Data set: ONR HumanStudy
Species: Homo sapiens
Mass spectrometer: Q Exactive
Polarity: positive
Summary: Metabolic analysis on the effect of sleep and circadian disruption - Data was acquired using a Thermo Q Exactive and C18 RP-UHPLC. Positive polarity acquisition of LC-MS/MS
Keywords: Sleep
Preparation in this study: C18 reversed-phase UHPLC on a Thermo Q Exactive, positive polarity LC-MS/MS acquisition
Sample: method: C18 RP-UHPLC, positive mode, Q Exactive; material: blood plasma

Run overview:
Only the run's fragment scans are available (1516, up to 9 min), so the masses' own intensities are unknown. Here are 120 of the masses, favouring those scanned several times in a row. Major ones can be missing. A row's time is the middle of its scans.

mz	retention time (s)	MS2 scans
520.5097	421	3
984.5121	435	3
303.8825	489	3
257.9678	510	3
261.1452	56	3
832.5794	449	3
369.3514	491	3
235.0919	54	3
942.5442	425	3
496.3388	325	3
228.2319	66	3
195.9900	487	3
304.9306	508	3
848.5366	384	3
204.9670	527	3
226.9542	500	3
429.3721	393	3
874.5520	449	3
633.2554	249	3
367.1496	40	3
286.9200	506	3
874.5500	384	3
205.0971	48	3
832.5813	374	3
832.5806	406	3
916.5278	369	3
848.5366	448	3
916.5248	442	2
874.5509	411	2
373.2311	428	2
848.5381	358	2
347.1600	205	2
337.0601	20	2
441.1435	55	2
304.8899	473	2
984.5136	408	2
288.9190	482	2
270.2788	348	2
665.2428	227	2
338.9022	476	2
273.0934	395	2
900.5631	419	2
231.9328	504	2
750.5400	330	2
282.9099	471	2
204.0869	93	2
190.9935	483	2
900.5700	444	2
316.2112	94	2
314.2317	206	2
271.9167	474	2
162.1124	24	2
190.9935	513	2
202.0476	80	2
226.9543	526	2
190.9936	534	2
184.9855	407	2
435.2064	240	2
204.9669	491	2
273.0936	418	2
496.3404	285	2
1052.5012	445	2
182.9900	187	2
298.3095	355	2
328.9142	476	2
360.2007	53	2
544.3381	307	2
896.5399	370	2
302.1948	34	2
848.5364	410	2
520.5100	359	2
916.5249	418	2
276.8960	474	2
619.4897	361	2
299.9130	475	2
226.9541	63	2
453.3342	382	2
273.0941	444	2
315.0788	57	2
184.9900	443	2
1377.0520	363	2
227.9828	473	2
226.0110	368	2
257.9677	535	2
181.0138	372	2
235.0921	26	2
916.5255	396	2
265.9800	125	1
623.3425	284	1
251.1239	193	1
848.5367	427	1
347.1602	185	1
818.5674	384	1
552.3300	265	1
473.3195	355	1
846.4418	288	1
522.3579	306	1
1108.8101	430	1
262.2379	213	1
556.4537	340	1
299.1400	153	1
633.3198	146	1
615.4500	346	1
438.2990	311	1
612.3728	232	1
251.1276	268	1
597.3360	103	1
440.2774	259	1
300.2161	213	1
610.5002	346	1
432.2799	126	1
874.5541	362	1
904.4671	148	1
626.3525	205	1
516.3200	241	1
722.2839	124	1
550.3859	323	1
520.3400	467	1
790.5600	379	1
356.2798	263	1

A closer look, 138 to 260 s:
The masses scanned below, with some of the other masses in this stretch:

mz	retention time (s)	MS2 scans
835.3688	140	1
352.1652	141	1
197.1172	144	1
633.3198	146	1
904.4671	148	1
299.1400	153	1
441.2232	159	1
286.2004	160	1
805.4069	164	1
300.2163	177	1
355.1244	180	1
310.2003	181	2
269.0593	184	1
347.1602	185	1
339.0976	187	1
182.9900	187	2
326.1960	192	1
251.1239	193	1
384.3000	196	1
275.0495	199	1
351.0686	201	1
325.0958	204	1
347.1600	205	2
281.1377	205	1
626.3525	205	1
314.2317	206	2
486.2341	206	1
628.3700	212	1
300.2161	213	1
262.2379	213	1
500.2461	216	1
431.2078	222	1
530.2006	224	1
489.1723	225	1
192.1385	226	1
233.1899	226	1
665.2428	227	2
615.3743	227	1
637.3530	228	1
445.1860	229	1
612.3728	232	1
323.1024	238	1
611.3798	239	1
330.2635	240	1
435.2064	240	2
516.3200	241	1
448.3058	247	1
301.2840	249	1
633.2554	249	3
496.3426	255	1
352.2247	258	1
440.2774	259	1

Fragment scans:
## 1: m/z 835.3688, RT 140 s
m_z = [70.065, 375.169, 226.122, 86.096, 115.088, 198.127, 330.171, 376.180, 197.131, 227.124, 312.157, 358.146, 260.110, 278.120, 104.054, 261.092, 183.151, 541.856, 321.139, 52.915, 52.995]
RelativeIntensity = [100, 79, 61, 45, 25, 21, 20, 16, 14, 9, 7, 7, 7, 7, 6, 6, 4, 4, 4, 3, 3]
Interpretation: By mass alone: 86.096 C5H12N+, 70.065 C4H8N+. Often a marker: 86.096 (leucine or isoleucine immonium), 70.065 (proline immonium); isomers are possible.

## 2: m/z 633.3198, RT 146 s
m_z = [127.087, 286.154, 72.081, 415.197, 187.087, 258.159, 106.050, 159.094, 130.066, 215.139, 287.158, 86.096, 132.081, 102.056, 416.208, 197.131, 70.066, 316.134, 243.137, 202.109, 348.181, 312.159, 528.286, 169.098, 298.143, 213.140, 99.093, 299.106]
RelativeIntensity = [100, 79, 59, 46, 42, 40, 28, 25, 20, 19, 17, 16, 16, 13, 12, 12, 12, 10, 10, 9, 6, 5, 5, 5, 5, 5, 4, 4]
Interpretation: By mass alone: 132.081 C9H10N+, 130.066 C9H8N+, 106.050 C3H8NO3+, 102.056 C4H8NO2+, 86.096 C5H12N+, 72.081 C4H10N+, 70.066 C4H8N+. Often a marker: 130.066 (indole methylene), 86.096 (leucine or isoleucine immonium); isomers are possible.

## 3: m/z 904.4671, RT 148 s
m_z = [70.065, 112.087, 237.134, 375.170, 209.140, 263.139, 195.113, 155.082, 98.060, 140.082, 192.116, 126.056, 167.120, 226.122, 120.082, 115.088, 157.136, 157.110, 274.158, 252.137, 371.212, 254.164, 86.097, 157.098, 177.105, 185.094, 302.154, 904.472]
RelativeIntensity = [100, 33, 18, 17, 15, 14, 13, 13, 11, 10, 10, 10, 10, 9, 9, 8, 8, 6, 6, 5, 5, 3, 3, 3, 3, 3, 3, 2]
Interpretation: Likely [des-Arg(9)]-bradykinin, N=C(N)NCCCC(N)C(=O)N1CCCC1C(=O)N1CCCC1C(=O)NCC(=O)NC(Cc1ccccc1)C(=O)NC(CO)C(=O)N1CCCC1C(=O)NC(Cc1ccccc1)C(=O)O or a close isomer (C44H61N11O10, [M+H]+). Estimated probability 0.70. Class: Polypeptides.
Peak formulas, by exact mass:
70.065 = C4H8N+
98.060 = C5H8NO+
112.087 = C5H10N3+
115.088 = C5H11N2O+
140.082 = C6H10N3O+
155.082 = C7H11N2O2+
195.113 = C10H15N2O2+
226.122 = C15H16NO+
252.137 = C17H18NO+
263.139 = C14H19N2O3+
904.472 = C44H62N11O10+ (precursor)

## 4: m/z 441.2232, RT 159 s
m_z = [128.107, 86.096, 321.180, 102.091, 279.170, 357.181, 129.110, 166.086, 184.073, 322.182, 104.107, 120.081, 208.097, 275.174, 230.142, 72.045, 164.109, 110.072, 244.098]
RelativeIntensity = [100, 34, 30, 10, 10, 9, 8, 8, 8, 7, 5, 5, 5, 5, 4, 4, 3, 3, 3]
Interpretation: Ion C21H33N2O8+, likely [M+H]+ of C21H32N2O8; structure open. Estimated probability 0.83. Class: Carboxylic acids and derivatives. A better scan would help confirm this.
Peak formulas, by exact mass:
86.096 = C5H12N+
102.091 = C5H12NO+
104.107 = C5H14NO+
120.081 = C8H10N+
128.107 = C7H14NO+
166.086 = C9H12NO2+
208.097 = C11H14NO3+
275.174 = C16H23N2O2+
279.170 = C15H23N2O3+
321.180 = C17H25N2O4+
357.181 = C20H25N2O4+

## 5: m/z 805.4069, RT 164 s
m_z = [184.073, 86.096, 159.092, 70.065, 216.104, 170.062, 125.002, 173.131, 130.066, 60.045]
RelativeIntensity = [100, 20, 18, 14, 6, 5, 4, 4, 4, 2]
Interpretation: By mass alone: 86.096 C5H12N+, 70.065 C4H8N+.

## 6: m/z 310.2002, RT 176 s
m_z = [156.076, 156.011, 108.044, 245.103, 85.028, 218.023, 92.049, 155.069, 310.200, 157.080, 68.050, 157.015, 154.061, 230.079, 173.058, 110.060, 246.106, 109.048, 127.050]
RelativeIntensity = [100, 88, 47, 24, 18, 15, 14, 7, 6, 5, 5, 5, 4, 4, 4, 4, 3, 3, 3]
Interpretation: The ion is C17H28NO4+. A better scan would help confirm this. Some main peaks are unassigned, so the spectrum may be mixed.

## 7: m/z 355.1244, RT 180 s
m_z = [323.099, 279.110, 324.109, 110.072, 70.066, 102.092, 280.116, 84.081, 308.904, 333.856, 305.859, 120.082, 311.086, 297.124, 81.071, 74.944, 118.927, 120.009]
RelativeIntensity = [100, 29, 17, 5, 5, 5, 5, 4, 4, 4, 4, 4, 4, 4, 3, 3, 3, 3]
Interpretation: Ion C17H20N2NaO5+, likely [M+Na]+ of C17H20N2O5; structure open. Estimated probability 0.72.
Peak formulas, by exact mass:
70.066 = C4H8N+
84.081 = C5H10N+
102.092 = C5H12NO+
279.110 = C15H16N2NaO2+ (C2H4O3 lost)
323.099 = C16H16N2NaO4+ (CH4O lost)
324.109 = C16H17N2NaO4+•

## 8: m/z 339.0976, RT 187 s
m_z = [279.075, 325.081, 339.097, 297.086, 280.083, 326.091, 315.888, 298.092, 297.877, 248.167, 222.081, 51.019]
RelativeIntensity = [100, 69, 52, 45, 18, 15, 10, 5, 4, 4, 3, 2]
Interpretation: Ion C18H15N2O5+, likely [M+H]+ of C18H14N2O5; structure open. Estimated probability 0.79.
Peak formulas, by exact mass:
279.075 = C16H11N2O3+ (C2H4O2 lost)
280.083 = C16H12N2O3+•
297.086 = C16H13N2O4+ (C2H2O lost)
325.081 = C17H13N2O5+ (CH2 lost)
326.091 = C17H14N2O5+•
339.097 = C18H15N2O5+ (precursor)

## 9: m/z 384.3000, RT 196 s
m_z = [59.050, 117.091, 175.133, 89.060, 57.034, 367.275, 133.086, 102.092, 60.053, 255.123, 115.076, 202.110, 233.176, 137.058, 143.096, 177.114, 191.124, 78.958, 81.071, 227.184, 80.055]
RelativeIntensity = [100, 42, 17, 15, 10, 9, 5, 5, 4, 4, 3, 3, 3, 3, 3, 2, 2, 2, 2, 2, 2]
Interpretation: By mass alone: 133.086 C6H13O3+, 89.060 C4H9O2+, 59.050 C3H7O+, 57.034 C3H5O+. Often a marker: 89.060 (polyethylene glycol unit); isomers are possible.

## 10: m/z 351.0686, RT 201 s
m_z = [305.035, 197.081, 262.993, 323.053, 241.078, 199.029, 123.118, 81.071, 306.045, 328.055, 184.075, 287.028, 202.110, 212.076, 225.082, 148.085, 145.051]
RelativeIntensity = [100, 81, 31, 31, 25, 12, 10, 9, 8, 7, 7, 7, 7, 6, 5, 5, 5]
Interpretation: By mass alone: 123.118 C9H15+, 81.071 C6H9+.

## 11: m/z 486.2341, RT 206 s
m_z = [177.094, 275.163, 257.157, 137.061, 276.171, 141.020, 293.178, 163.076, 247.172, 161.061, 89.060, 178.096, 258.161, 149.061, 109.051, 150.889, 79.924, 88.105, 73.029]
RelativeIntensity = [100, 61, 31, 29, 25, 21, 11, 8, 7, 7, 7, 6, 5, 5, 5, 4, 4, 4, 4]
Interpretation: The ion is C23H36NO10+. Some main peaks are unassigned, so the spectrum may be mixed.

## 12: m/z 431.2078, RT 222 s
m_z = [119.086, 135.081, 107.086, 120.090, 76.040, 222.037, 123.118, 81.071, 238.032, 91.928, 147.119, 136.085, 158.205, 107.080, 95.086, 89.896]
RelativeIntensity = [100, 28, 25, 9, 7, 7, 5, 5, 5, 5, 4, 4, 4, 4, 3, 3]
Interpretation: The ion is C24H31O7+. A better scan would help confirm this. Estimated probability 0.93.
Peak formulas, by exact mass:
81.071 = C6H9+
107.086 = C8H11+
119.086 = C9H11+
135.081 = C9H11O+

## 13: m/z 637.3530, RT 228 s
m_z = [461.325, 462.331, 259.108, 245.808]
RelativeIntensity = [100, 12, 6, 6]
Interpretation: Ion C32H54NaO11+, likely [M+Na]+ of C32H54O11; structure open. Estimated probability 0.87. Class: Steroids and steroid derivatives. Another ion of the same compound would help confirm this.
Peak formulas, by exact mass:
461.325 = C26H46NaO5+

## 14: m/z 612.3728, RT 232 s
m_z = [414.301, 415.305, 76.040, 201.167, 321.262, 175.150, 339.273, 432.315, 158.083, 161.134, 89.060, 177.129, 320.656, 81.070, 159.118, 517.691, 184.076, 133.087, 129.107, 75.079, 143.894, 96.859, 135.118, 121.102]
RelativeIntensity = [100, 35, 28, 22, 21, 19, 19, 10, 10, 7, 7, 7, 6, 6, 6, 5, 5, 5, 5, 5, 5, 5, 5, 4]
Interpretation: Ion C32H54NO10+, likely [M+H]+ of C32H53NO10; structure open. Estimated probability 0.85. Class: Steroids and steroid derivatives.
Possible structures for C32H53NO10 [M+H]+ (probability):
CC(CCC(=O)NCC(=O)O)C1CCC2C3C(O)CC4CC(OC5OC(CO)C(O)C(O)C5O)CCC4(C)C3CCC12C (in silico), p=8%
CC(CCC(=O)NCC(=O)O)C1CCC2C3CCC4CC(OC5OC(CO)C(O)C(O)C5O)CCC4(C)C3CC(O)C12C, p=5%
none of these, p=87%
Peak formulas, by exact mass:
76.040 = C2H6NO2+
81.070 = C6H9+
89.060 = C4H9O2+
121.102 = C9H13+
133.087 = C6H13O3+
159.118 = C12H15+
184.076 = C12H10NO+
321.262 = C17H37O5+
414.301 = C26H40NO3+

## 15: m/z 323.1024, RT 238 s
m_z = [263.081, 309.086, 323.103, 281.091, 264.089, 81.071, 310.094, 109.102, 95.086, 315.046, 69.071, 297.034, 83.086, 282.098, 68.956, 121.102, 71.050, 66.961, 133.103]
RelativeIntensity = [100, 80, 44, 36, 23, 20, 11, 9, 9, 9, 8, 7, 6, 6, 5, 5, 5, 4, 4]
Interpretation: [M+H]+ of C18H14N2O4; best candidate, uncertain: COC(=O)c1cc2c([nH]c3ccccc32)c(-c2ccc(CO)o2)n1. Estimated probability 0.59.
Possible structures for C18H14N2O4 [M+H]+ (probability):
COC(=O)c1cc2c([nH]c3ccccc32)c(-c2ccc(CO)o2)n1, p=59%
none of these, p=41%
Peak formulas, by exact mass:
71.050 = C4H7O+
81.071 = C6H9+
263.081 = C16H11N2O2+ (C2H4O2 lost)
264.089 = C16H12N2O2+•
281.091 = C16H13N2O3+ (C2H2O lost)
309.086 = C17H13N2O4+ (CH2 lost)
310.094 = C17H14N2O4+•
323.103 = C18H15N2O4+ (precursor)

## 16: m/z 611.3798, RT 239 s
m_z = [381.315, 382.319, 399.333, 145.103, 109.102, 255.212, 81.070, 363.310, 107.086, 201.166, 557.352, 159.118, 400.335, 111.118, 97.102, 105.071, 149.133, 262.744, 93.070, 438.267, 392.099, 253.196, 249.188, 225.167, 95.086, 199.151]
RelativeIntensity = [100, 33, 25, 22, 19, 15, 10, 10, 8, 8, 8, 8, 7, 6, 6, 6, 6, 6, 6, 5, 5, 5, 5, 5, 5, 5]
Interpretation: Ion formula probably C33H55O10+. Estimated probability 0.53.
Peak formulas, by exact mass:
81.070 = C6H9+
93.070 = C7H9+
95.086 = C7H11+
97.102 = C7H13+
107.086 = C8H11+
109.102 = C8H13+
111.118 = C8H15+
149.133 = C11H17+
253.196 = C19H25+
255.212 = C19H27+
363.310 = C20H43O5+
381.315 = C27H41O+

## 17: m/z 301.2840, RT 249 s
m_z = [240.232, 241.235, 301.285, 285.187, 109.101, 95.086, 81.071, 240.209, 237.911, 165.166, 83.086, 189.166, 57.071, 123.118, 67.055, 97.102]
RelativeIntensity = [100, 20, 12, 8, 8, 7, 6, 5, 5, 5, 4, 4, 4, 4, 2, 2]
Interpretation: Likely lauramidopropyl dimethylamine oxide, CCCCCCCCCCCC(=O)NCCC[N+](C)(C)[O-] or a close isomer (C17H36N2O2, [M+H]+). Estimated probability 0.73. Class: Fatty Acyls.
Peak formulas, by exact mass:
81.071 = C6H9+
83.086 = C6H11+
95.086 = C7H11+
109.101 = C8H13+
240.232 = C15H30NO+ (C2H7NO lost)
301.285 = C17H37N2O2+ (precursor)

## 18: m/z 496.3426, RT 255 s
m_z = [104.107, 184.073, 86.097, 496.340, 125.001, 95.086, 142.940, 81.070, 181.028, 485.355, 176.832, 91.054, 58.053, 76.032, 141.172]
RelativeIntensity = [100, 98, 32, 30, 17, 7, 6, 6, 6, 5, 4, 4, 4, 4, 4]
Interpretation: The ion is C24H51NO7P+. Estimated probability 0.92. Class: Glycerophospholipids. A better scan would help confirm this.
Peak formulas, by exact mass:
81.070 = C6H9+
86.097 = C5H12N+
95.086 = C7H11+
104.107 = C5H14NO+
184.073 = C5H15NO4P+
496.340 = C24H51NO7P+ (precursor)

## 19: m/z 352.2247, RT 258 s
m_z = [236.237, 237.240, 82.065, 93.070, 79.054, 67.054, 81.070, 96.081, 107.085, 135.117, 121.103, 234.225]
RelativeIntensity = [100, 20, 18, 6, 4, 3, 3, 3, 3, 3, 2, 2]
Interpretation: The ion is C16H35NO5P+.

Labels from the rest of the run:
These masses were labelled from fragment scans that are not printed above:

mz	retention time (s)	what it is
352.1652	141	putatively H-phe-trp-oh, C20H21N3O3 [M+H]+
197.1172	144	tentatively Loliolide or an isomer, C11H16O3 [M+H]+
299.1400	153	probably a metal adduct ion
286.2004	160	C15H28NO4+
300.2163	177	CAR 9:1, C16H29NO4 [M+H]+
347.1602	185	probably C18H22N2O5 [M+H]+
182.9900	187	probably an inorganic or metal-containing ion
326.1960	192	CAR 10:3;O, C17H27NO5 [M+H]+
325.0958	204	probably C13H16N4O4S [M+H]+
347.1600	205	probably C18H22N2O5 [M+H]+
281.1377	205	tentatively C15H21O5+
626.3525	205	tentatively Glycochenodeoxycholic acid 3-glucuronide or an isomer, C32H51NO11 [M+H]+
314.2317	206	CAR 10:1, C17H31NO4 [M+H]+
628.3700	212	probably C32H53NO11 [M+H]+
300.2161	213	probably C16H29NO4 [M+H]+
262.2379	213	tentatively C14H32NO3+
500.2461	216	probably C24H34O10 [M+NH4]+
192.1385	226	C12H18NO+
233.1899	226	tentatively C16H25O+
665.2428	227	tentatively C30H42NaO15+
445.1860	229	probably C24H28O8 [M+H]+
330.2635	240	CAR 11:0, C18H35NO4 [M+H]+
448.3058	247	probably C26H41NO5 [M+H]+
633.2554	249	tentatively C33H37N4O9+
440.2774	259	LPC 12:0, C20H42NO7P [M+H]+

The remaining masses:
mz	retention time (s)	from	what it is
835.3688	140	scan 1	not assigned
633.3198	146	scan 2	not assigned
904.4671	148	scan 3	likely [des-Arg(9)]-bradykinin or an isomer, C44H61N11O10 [M+H]+
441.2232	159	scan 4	probably C21H32N2O8 [M+H]+
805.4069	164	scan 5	not assigned
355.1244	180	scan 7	probably C17H20N2O5 [M+Na]+
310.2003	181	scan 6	probably C17H28NO4+ (the spectrum may be mixed)
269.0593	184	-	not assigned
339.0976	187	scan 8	probably C18H14N2O5 [M+H]+
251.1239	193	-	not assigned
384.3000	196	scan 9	not assigned
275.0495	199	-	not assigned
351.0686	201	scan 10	not assigned
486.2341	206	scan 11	probably C23H36NO10+ (the spectrum may be mixed)
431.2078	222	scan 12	probably C24H31O7+
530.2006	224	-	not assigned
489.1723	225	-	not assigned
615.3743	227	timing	probably [M+H]+ of the molecule that gives 637.3530 (C32H54O11)
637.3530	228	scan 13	probably C32H54O11 [M+Na]+
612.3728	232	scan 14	probably C32H53NO10 [M+H]+
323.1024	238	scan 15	tentatively COC(=O)c1cc2c([nH]c3ccccc32)c(-c2ccc(CO)o2)n1, C18H14N2O4 [M+H]+
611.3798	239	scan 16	tentatively C33H55O10+
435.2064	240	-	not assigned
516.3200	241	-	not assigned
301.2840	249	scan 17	likely lauramidopropyl dimethylamine oxide or an isomer, C17H36N2O2 [M+H]+, usually a lab contaminant
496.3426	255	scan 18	probably C24H51NO7P+
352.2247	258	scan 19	probably C16H35NO5P+

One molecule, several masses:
- At 228 s, 2 masses probably come from one molecule, C32H54O11: 637.3530 [M+Na]+ and 615.3743 [M+H]+.